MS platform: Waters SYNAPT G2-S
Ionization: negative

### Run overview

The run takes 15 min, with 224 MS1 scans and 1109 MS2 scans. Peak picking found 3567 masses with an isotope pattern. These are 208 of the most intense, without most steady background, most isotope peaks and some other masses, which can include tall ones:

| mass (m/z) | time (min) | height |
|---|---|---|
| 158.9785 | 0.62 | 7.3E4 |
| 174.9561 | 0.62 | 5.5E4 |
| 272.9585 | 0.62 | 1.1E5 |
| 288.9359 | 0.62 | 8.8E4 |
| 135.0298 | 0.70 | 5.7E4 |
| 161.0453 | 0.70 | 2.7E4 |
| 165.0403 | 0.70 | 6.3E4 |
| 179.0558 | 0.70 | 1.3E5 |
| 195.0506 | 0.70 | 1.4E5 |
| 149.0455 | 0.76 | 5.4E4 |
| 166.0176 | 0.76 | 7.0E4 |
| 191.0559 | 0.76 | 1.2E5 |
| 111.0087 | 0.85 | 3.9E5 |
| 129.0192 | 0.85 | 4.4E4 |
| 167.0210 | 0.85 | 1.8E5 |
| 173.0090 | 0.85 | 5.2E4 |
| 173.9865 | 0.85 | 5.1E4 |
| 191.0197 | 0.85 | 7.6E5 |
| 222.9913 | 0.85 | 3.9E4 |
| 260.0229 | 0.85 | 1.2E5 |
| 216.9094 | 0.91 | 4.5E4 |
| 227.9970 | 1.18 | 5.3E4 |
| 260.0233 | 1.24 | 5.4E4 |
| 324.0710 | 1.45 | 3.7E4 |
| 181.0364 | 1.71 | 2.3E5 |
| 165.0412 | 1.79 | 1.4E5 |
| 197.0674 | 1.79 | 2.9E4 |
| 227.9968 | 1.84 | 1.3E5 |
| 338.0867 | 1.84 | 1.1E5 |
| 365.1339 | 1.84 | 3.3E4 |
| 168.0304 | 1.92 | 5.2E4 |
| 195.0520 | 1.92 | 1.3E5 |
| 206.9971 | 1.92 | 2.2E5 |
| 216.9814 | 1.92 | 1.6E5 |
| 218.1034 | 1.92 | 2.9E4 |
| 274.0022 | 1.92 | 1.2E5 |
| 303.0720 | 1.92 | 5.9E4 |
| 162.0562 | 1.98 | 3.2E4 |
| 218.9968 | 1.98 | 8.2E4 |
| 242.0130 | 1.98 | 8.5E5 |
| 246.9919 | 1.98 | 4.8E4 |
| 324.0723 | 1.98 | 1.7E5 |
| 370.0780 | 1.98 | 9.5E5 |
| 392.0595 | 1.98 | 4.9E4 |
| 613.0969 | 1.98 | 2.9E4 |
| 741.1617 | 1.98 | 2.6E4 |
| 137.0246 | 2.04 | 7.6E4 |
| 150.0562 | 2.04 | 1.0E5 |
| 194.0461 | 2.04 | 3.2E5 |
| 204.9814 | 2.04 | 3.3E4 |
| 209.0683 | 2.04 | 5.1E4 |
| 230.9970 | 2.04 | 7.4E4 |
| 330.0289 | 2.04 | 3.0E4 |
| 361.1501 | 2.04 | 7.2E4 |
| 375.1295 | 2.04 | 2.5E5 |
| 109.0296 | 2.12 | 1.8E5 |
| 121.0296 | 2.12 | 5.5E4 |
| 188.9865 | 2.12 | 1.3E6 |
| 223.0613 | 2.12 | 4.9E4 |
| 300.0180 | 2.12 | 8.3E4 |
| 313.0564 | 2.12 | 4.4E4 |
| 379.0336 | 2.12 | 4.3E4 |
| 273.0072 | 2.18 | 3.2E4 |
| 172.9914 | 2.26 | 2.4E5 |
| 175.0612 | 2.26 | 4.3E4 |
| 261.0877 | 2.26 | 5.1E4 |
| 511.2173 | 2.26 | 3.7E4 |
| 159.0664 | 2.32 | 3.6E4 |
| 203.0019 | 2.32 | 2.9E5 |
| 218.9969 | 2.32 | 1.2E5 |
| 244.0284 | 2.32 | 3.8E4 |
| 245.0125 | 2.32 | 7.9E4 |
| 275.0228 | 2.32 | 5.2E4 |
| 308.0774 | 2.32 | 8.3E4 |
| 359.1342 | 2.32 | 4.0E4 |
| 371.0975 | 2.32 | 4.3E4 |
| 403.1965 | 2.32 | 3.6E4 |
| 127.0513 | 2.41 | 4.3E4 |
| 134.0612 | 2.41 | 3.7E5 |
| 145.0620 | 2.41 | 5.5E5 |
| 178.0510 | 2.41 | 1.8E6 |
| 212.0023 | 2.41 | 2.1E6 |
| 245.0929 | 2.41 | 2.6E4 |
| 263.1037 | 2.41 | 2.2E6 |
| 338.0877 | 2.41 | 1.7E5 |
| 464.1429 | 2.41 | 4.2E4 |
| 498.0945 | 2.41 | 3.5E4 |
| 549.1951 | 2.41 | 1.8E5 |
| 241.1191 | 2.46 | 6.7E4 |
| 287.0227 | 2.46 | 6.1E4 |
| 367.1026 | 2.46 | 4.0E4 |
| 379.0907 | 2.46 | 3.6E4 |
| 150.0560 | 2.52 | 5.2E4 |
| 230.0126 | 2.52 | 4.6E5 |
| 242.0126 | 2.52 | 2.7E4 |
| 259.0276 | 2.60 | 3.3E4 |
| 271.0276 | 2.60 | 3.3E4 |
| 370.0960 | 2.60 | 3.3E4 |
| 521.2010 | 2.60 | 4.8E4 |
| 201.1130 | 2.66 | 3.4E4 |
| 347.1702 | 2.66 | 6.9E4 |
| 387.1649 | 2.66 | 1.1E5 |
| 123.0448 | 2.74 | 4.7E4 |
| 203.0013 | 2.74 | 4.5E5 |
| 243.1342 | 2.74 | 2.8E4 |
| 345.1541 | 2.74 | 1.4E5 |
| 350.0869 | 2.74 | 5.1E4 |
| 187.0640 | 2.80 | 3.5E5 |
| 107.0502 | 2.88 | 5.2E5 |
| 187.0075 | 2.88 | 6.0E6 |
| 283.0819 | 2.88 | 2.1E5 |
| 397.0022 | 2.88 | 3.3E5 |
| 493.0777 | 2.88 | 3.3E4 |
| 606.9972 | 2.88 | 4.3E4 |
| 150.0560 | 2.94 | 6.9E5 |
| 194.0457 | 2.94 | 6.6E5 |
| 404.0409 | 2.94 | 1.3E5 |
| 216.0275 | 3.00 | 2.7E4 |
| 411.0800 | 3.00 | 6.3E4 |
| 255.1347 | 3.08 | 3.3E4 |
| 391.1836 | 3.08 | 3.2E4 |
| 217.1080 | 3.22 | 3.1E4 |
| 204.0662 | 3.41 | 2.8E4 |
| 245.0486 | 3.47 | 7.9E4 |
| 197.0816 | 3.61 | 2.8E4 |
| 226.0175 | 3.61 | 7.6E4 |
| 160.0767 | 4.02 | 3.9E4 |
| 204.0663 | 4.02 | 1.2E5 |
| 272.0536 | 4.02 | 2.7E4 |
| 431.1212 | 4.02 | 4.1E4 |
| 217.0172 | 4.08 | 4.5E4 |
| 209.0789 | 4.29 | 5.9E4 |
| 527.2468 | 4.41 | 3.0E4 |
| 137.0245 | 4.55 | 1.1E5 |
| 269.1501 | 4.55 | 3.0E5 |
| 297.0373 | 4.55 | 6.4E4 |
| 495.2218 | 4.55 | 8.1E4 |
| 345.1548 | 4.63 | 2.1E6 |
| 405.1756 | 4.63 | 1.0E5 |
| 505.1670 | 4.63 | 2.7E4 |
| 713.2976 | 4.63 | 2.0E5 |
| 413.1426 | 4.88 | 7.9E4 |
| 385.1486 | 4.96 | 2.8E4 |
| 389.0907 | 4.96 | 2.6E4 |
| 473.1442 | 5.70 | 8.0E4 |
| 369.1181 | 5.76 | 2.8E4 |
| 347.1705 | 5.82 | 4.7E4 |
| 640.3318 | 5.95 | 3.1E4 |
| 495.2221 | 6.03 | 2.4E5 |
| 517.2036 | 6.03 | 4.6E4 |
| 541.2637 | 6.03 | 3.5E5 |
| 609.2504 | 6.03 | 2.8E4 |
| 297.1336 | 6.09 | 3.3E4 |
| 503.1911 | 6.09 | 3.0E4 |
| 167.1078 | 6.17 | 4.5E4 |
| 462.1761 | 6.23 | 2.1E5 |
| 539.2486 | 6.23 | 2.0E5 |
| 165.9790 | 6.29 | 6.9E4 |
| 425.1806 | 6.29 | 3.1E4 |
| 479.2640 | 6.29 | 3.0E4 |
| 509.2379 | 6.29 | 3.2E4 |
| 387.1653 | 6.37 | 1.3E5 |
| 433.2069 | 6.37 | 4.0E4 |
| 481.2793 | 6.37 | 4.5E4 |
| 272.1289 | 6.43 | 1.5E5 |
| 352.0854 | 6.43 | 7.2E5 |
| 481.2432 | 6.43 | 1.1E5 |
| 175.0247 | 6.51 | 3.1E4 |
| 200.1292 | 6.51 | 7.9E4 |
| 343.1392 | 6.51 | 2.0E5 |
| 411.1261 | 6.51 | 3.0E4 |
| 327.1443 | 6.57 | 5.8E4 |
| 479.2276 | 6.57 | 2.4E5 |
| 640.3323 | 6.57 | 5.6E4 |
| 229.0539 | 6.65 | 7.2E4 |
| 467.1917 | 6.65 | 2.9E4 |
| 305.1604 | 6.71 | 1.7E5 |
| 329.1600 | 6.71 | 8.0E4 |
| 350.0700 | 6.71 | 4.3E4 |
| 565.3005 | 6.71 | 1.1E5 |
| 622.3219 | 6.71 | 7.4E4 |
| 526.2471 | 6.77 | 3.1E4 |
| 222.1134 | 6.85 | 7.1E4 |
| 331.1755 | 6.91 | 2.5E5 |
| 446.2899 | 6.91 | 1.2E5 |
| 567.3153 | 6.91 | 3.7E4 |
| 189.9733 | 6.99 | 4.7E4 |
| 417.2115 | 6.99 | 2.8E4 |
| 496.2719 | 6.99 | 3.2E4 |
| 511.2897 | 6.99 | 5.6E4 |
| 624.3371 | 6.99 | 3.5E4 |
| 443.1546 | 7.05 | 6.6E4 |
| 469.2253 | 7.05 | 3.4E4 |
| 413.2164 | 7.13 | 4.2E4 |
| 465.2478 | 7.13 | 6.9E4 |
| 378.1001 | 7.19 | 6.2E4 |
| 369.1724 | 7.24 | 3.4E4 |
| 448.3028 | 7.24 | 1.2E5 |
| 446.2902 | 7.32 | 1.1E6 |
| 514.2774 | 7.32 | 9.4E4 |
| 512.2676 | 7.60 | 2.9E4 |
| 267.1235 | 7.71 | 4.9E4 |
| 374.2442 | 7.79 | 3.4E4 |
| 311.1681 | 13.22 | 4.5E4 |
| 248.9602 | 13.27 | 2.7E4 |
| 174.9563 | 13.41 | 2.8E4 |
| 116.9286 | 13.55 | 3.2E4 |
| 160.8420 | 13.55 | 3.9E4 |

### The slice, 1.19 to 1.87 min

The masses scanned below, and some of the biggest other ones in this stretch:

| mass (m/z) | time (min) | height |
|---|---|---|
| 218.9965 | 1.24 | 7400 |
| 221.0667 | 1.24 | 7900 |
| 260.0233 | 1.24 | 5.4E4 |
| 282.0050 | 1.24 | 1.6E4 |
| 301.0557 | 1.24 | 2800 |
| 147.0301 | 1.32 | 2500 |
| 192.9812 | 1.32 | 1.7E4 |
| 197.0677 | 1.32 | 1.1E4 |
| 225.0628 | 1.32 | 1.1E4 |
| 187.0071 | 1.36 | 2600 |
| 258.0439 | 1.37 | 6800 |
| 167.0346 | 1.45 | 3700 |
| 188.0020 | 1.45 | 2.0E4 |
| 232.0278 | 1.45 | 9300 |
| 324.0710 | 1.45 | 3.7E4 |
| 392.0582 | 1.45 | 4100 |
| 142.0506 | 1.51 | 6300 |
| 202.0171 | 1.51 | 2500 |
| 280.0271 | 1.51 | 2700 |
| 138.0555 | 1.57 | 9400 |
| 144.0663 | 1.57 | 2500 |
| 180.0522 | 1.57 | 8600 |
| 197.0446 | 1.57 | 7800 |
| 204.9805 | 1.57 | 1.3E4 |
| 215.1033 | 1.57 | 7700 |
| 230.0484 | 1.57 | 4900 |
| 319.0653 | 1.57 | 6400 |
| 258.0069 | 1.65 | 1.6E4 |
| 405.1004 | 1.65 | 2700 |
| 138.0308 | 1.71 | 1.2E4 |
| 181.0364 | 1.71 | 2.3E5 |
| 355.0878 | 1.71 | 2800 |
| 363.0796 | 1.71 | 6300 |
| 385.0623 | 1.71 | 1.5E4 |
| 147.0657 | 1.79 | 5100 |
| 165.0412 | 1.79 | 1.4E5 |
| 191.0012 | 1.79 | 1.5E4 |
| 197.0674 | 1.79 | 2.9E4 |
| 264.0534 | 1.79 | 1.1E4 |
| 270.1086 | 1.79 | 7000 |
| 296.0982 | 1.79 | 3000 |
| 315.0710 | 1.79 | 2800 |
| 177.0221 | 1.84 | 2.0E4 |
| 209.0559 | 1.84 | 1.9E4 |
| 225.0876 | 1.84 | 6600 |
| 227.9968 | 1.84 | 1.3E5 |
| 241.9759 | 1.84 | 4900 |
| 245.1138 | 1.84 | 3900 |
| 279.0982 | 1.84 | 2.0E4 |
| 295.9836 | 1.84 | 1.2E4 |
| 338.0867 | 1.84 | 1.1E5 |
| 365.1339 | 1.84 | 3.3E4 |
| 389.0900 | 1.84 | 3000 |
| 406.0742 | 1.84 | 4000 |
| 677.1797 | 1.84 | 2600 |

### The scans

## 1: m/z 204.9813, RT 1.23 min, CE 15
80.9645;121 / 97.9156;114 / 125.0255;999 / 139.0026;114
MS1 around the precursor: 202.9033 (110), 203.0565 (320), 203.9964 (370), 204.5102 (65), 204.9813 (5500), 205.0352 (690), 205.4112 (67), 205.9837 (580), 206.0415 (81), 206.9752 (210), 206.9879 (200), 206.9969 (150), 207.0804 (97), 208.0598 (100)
C6H5O6S-; most likely C6H6O6S as [M-H]-. No structure assigned.
Chance of each structure for C6H6O6S [M-H]-:
- 3-Hydroxy-2-methyl-4-pyrone sulfate, Cc1occc(=O)c1OS(=O)(=O)O 36%
- other 64%

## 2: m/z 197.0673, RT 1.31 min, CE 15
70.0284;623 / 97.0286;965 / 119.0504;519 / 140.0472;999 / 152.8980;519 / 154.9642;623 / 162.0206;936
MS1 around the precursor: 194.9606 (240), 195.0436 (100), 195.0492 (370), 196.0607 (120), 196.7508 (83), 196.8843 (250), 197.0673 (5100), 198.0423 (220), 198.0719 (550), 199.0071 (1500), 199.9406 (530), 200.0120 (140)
The ion is C7H9N4O3-. Possibly formed in the source.

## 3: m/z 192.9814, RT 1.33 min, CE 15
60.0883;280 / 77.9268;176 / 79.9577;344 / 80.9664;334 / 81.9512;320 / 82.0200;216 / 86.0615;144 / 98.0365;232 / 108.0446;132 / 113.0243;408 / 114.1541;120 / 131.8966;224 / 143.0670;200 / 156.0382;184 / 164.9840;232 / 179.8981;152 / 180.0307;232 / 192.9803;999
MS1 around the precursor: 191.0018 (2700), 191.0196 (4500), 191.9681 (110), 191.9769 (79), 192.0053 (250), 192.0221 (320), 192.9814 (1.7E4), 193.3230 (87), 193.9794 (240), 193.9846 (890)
Precursor loses SO3 to 113.0243. The ion is C5H5O6S-. This scan alone may not settle the call. Much of the strong signal is not assigned to this ion.

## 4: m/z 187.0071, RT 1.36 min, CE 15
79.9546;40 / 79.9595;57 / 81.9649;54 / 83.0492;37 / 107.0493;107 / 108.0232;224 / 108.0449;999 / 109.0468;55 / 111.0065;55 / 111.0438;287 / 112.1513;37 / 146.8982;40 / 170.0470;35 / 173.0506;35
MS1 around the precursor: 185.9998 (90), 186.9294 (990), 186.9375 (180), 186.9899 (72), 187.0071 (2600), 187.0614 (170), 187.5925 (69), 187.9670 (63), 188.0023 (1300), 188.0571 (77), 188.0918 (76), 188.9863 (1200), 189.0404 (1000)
Best ion formula, uncertain: C7H7O4S-. This spectrum alone may not be enough to confirm it. Much of the strong signal is not assigned to this ion.

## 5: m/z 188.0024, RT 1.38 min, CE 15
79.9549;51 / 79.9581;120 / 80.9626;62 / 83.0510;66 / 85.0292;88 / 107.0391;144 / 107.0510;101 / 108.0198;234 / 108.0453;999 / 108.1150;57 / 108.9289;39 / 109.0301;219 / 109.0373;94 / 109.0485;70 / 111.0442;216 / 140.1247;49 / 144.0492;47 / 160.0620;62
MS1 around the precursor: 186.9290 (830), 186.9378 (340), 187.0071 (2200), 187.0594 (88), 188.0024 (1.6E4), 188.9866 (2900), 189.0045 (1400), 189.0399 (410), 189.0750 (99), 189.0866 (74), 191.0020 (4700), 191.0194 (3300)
Precursor loses SO3 to 108.0453. C6H6NO4S-; most likely C6H7NO4S as [M-H]-. No structure assigned. This scan alone may not settle the call.
Chance of each structure for C6H7NO4S [M-H]-:
- 2-aminophenol-4-sulfonic acid, Nc1cc(S(=O)(=O)O)ccc1O 13%
- other 87%

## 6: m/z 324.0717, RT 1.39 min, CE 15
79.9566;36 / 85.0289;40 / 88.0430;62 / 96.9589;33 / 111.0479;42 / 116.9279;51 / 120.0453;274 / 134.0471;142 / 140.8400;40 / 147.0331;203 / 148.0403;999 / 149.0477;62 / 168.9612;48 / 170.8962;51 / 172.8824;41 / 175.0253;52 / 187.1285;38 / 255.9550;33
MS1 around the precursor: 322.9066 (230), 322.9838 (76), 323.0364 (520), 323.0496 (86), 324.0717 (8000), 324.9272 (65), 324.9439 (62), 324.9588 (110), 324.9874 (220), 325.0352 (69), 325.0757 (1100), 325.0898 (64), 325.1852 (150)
Precursor loses C6H8O6 to 148.0403. Best ion formula, uncertain: C14H14NO8-.

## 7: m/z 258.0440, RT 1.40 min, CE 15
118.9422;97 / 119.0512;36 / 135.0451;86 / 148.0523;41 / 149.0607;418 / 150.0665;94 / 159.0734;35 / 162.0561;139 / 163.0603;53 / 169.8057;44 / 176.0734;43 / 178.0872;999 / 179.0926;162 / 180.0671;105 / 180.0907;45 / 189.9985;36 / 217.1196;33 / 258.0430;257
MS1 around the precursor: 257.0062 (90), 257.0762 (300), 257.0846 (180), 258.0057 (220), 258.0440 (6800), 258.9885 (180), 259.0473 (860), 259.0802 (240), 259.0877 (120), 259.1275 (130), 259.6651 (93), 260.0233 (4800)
Precursor loses SO3 to 178.0872. Best ion formula, uncertain: C10H12NO5S-. This scan alone may not settle the call.

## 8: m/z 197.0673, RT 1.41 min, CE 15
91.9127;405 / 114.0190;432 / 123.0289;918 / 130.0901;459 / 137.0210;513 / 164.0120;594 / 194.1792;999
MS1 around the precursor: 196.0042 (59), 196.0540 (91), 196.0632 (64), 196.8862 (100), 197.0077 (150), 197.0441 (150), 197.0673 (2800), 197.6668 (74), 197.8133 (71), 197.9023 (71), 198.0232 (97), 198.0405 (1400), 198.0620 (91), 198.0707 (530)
Best ion formula, uncertain: C7H9N4O3-. This scan alone may not settle the call. Much of the strong signal is not assigned to this ion.

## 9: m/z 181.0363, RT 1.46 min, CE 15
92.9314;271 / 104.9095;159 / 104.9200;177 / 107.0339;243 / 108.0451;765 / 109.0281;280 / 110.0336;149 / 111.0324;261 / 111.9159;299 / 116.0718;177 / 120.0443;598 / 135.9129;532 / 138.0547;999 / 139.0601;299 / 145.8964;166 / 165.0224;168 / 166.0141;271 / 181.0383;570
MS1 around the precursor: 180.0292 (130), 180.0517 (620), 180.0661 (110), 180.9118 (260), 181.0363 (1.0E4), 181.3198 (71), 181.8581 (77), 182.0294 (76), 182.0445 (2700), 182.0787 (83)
The ion is C6H5N4O3-. This scan alone may not settle the call. Much of the strong signal is not assigned to this ion.

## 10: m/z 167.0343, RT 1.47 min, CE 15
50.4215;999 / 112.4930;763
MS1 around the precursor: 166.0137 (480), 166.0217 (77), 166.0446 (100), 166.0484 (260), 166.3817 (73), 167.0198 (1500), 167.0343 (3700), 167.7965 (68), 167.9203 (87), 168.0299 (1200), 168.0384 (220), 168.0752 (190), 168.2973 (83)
Best ion formula, uncertain: C8H7O4-. This scan alone may not settle the call. Much of the strong signal is not assigned to this ion.

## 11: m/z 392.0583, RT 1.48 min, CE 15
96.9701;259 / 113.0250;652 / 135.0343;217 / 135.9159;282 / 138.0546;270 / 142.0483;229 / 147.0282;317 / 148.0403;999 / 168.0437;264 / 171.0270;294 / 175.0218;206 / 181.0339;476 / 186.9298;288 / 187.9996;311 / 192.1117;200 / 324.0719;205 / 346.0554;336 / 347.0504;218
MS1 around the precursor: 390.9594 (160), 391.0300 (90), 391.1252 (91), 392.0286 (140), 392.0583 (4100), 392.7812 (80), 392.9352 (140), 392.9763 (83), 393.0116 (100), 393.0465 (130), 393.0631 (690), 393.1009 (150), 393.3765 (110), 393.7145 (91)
Precursor loses CH2O2 to 346.0554. Best ion formula, uncertain: C15H15NNaO10-. This ion alone may not settle the call.

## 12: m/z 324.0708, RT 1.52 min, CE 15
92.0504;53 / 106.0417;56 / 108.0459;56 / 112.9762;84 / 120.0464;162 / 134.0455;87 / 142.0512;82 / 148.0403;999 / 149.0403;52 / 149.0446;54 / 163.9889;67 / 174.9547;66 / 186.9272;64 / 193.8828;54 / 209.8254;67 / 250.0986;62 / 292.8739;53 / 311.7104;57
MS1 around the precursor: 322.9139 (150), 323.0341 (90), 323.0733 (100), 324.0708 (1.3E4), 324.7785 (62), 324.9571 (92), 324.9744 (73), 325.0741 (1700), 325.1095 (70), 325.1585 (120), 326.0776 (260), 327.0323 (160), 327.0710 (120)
Precursor loses C6H8O6 to 148.0403. Best ion formula, uncertain: C14H14NO8-. This scan alone may not settle the call.

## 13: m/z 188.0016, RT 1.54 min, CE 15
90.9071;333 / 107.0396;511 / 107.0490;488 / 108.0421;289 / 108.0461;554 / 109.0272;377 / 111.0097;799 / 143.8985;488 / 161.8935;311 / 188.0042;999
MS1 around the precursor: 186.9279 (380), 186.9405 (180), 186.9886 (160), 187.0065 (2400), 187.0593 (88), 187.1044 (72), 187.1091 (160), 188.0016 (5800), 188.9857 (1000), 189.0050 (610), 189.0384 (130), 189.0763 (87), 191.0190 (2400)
Precursor loses SO3 to 108.0461. The ion is C6H6NO4S-. This scan alone may not settle the call.

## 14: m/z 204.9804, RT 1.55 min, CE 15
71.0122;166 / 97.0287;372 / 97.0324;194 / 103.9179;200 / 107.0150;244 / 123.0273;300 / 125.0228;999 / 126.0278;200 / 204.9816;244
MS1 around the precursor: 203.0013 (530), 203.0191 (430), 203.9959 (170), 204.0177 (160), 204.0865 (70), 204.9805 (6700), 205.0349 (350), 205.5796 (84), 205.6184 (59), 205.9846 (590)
Precursor loses SO3 to 125.0228. The ion is C6H5O6S-. This scan alone may not settle the call. Much of the strong signal is not assigned to this ion.

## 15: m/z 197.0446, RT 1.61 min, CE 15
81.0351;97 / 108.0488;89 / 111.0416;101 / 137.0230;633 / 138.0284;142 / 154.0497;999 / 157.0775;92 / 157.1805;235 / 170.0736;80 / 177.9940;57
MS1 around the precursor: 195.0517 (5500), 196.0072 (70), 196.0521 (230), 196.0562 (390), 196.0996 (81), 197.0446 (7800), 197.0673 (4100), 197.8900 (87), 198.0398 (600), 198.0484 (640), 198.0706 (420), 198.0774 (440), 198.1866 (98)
Precursor loses C2H4O2 to 137.0230. The ion is C9H9O5-. This scan alone may not settle the call. Much of the strong signal is not assigned to this ion.

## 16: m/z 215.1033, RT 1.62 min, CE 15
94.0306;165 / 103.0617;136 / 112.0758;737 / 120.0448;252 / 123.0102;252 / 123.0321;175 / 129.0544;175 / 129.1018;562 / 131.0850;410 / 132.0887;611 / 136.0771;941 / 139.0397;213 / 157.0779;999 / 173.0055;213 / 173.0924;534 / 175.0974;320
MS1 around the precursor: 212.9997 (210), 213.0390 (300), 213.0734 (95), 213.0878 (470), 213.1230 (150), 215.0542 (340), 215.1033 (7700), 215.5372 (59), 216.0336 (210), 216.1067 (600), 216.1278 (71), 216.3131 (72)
Precursor loses C2H2O to 173.0924, C3H2O3 to 129.1018. Best ion formula, uncertain: C9H15N2O4-.

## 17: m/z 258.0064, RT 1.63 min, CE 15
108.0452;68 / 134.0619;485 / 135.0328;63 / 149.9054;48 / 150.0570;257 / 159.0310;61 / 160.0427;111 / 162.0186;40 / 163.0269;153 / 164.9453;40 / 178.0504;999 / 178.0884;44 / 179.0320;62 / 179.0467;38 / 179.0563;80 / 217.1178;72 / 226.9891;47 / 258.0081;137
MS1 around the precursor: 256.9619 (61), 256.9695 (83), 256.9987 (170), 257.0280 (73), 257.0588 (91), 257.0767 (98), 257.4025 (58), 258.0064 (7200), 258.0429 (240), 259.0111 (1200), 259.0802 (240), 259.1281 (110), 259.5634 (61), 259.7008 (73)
C9H8NO6S-; most likely C9H9NO6S as [M-H]-. No structure assigned.

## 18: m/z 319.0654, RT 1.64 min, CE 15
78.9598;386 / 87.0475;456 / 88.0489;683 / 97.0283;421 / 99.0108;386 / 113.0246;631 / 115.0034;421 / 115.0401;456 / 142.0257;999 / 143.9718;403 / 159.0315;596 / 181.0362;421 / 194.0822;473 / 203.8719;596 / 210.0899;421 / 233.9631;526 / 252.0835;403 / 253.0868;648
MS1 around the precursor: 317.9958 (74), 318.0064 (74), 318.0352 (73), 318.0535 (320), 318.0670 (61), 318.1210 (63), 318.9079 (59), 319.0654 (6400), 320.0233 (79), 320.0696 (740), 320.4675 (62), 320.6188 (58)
Best ion formula, uncertain: C12H15O10-. This scan alone may not settle the call. Much of the strong signal is not assigned to this ion.

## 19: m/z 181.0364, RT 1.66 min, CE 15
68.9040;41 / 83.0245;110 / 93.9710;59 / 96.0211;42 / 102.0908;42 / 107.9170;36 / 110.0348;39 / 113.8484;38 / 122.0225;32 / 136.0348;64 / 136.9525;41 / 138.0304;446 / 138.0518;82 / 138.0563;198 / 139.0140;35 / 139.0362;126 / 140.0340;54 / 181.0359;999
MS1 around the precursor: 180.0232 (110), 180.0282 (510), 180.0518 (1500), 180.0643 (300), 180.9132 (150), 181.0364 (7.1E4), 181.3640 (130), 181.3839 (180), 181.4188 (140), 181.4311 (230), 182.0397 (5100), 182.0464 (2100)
Precursor loses HNCO to 138.0304. [M-H]- of C6H6N4O3; best candidate, uncertain: 1-methyluric acid, Cn1c(=O)[nH]c2[nH]c(=O)[nH]c2c1=O. Likely class: Imidazopyrimidines.
Chance of each structure for C6H6N4O3 [M-H]-:
- 1-methyluric acid, Cn1c(=O)[nH]c2[nH]c(=O)[nH]c2c1=O 62%
- 3-methyluric acid, Cn1c(=O)[nH]c(=O)c2[nH]c(=O)[nH]c21 6%
- 7-hydroxy-4a,5-dihydro-1H-pteridine-2,4-dione, O=C1NC(=O)C2NC=C(O)N=C2N1 5%
- other 27%

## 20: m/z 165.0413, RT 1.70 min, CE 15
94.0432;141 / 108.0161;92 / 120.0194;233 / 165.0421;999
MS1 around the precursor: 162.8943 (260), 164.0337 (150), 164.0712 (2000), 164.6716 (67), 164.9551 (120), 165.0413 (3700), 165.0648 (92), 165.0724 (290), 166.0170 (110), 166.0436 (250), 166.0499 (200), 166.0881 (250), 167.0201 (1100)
Precursor loses CH3NO to 120.0194. C6H5N4O2-; most likely C6H6N4O2 as [M-H]-. No structure assigned.
Chance of each structure for C6H6N4O2 [M-H]-:
- 1,4,6,7-tetrahydroimidazo[4,5-d][1,3]diazepine-5,8-dione, O=C1NCC(=O)c2[nH]cnc2N1 13%
- 1-Methylxanthine, Cn1c(=O)[nH]c2nc[nH]c2c1=O 8%
- 1,4,6,7-tetrahydroimidazo[4,5-e][1,4]diazepine-5,8-dione, O=C1CNC(=O)c2[nH]cnc2N1 5%
- other 74%

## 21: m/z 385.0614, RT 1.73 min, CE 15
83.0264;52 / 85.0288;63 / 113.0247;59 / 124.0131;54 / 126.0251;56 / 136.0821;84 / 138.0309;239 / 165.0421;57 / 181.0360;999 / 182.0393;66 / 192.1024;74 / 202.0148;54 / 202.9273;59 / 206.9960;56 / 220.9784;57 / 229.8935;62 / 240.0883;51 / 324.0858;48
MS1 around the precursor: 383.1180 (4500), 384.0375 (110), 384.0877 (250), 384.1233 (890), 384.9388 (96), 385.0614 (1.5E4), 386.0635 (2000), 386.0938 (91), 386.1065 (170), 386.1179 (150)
Appears at about the same time as scan 19, and the two masses fit one molecule, C6H6N4O3, as [M-H]- there and [2M+Na-2H]- here. That would make the ion C12H10N8NaO6-.

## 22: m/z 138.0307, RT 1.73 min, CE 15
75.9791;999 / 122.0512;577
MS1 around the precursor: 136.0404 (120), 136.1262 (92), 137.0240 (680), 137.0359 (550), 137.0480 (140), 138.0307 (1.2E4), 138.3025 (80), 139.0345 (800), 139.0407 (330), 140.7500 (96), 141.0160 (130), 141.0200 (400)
Comes out with scan 19, which has this ion among its fragments, so it may be a piece formed before the scan. Going by this scan only: The ion is C5H4N3O2-. Possibly formed in the source. Much of the strong signal is not assigned to this ion.

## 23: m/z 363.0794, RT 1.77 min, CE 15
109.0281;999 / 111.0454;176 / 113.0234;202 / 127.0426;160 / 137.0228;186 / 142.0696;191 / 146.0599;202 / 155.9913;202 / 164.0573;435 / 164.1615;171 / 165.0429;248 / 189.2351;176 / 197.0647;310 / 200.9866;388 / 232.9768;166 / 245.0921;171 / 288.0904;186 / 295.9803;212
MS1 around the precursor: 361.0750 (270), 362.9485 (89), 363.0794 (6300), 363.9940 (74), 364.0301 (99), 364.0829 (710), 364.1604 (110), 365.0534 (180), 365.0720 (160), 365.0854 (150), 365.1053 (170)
The ion is C12H11N8O6-. This scan alone may not settle the call.

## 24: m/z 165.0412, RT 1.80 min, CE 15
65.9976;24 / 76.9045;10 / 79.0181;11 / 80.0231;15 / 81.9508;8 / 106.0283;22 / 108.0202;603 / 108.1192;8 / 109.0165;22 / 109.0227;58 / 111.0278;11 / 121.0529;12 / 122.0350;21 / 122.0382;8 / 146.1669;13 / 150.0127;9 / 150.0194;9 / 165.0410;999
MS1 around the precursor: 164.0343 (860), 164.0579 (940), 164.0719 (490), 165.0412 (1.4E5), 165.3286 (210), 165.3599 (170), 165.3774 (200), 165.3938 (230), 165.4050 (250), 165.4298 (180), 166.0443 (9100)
[M-H]- of C6H6N4O2; best candidate, uncertain: 1-Methylxanthine, Cn1c(=O)[nH]c2nc[nH]c2c1=O. Likely class: Imidazopyrimidines.
Chance of each structure for C6H6N4O2 [M-H]-:
- 1-Methylxanthine, Cn1c(=O)[nH]c2nc[nH]c2c1=O 55%
- 3-imino-5-methylpyrrolo[3,4-c]pyrazole-4,6-diol, Cn1c(O)c2c(c1O)C(=N)N=N2 27%
- other 18%

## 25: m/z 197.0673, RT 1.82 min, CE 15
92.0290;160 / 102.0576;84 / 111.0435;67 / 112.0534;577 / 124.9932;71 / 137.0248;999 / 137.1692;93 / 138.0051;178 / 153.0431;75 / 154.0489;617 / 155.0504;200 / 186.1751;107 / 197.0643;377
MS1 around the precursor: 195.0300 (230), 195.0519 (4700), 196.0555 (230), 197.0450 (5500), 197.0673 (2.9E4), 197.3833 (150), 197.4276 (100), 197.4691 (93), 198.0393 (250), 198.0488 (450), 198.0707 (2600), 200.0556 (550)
The ion is C7H9N4O3-. This scan alone may not settle the call.

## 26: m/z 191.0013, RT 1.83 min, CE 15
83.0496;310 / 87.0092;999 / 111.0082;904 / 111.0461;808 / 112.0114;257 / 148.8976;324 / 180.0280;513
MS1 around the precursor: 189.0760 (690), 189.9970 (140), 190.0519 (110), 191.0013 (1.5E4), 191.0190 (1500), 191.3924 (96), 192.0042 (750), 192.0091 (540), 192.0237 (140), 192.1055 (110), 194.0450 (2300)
Formula only (level 4): C6H8O5S, [M-H]-.

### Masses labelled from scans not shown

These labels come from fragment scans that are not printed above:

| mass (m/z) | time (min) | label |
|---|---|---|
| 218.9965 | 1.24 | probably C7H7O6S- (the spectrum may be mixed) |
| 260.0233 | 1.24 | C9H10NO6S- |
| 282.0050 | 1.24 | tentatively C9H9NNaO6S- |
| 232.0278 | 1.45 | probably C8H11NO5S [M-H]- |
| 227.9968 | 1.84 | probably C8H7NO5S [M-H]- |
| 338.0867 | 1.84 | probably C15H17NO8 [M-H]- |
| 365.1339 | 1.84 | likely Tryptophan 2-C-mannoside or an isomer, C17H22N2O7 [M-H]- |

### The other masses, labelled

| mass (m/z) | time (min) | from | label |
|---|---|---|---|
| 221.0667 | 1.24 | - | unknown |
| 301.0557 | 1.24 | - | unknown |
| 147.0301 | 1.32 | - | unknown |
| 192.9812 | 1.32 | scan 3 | probably C5H5O6S- (the spectrum may be mixed) |
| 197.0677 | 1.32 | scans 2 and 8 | probably C7H9N4O3- |
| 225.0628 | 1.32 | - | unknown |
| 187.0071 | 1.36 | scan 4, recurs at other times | tentatively C7H7O4S- (the spectrum may be mixed) (perhaps background, or a peak's tail) |
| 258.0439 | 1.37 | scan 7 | tentatively C10H12NO5S- |
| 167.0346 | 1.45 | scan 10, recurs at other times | tentatively C8H7O4- (the spectrum may be mixed) (perhaps background, or a peak's tail) |
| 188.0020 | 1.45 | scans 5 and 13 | probably C6H7NO4S [M-H]- |
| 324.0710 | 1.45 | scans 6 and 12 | tentatively C14H14NO8- |
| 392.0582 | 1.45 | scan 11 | tentatively C15H15NNaO10- |
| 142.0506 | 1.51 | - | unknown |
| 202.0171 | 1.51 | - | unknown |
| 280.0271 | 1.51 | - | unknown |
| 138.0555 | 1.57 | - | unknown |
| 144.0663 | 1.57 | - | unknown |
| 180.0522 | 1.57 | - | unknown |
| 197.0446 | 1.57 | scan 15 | probably C9H9O5- (the spectrum may be mixed) |
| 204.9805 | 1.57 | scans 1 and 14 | probably C6H6O6S [M-H]- |
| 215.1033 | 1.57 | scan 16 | tentatively C9H15N2O4- |
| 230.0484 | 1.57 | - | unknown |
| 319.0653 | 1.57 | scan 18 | tentatively C12H15O10- (the spectrum may be mixed) |
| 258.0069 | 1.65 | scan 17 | probably C9H9NO6S [M-H]- |
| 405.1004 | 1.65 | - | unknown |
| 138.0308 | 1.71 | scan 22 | probably C5H4N3O2- (the spectrum may be mixed) |
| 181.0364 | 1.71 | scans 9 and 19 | tentatively 1-methyluric acid, C6H6N4O3 [M-H]- |
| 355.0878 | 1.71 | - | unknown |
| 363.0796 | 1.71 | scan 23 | probably C12H11N8O6- |
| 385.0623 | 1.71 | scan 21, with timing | probably [2M+Na-2H]- of the molecule that gives 181.0364 (tentatively 1-methyluric acid) |
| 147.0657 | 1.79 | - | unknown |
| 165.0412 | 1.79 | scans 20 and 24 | tentatively 1-Methylxanthine, C6H6N4O2 [M-H]- |
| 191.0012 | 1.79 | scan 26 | probably C6H8O5S [M-H]- |
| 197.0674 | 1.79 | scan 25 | probably C7H9N4O3- |
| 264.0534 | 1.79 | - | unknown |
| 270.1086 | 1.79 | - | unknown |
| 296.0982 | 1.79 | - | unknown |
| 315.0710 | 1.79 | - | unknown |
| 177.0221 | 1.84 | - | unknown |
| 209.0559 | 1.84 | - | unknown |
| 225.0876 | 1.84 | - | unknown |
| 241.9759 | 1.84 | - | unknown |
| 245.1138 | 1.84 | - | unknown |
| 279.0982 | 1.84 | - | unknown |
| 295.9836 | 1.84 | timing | probably [M-H+HCOONa]- of the molecule that gives 227.9968 (C8H7NO5S) |
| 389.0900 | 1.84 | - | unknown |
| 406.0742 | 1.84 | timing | probably [M-H+HCOONa]- of the molecule that gives 338.0867 (C15H17NO8) |
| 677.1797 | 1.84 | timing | probably [2M-H]- of the molecule that gives 338.0867 (C15H17NO8) |

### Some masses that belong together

- At 1.71 min, 2 masses probably come from one molecule, tentatively 1-methyluric acid (C6H6N4O3): 181.0364 [M-H]- and 385.0623 [2M+Na-2H]-.
- At 1.84 min, 2 masses probably come from one molecule, C8H7NO5S: 227.9968 [M-H]- and 295.9836 [M-H+HCOONa]-.
- At 1.84 min, 3 masses probably come from one molecule, C15H17NO8: 338.0867 [M-H]-, 406.0742 [M-H+HCOONa]- and 677.1797 [2M-H]-.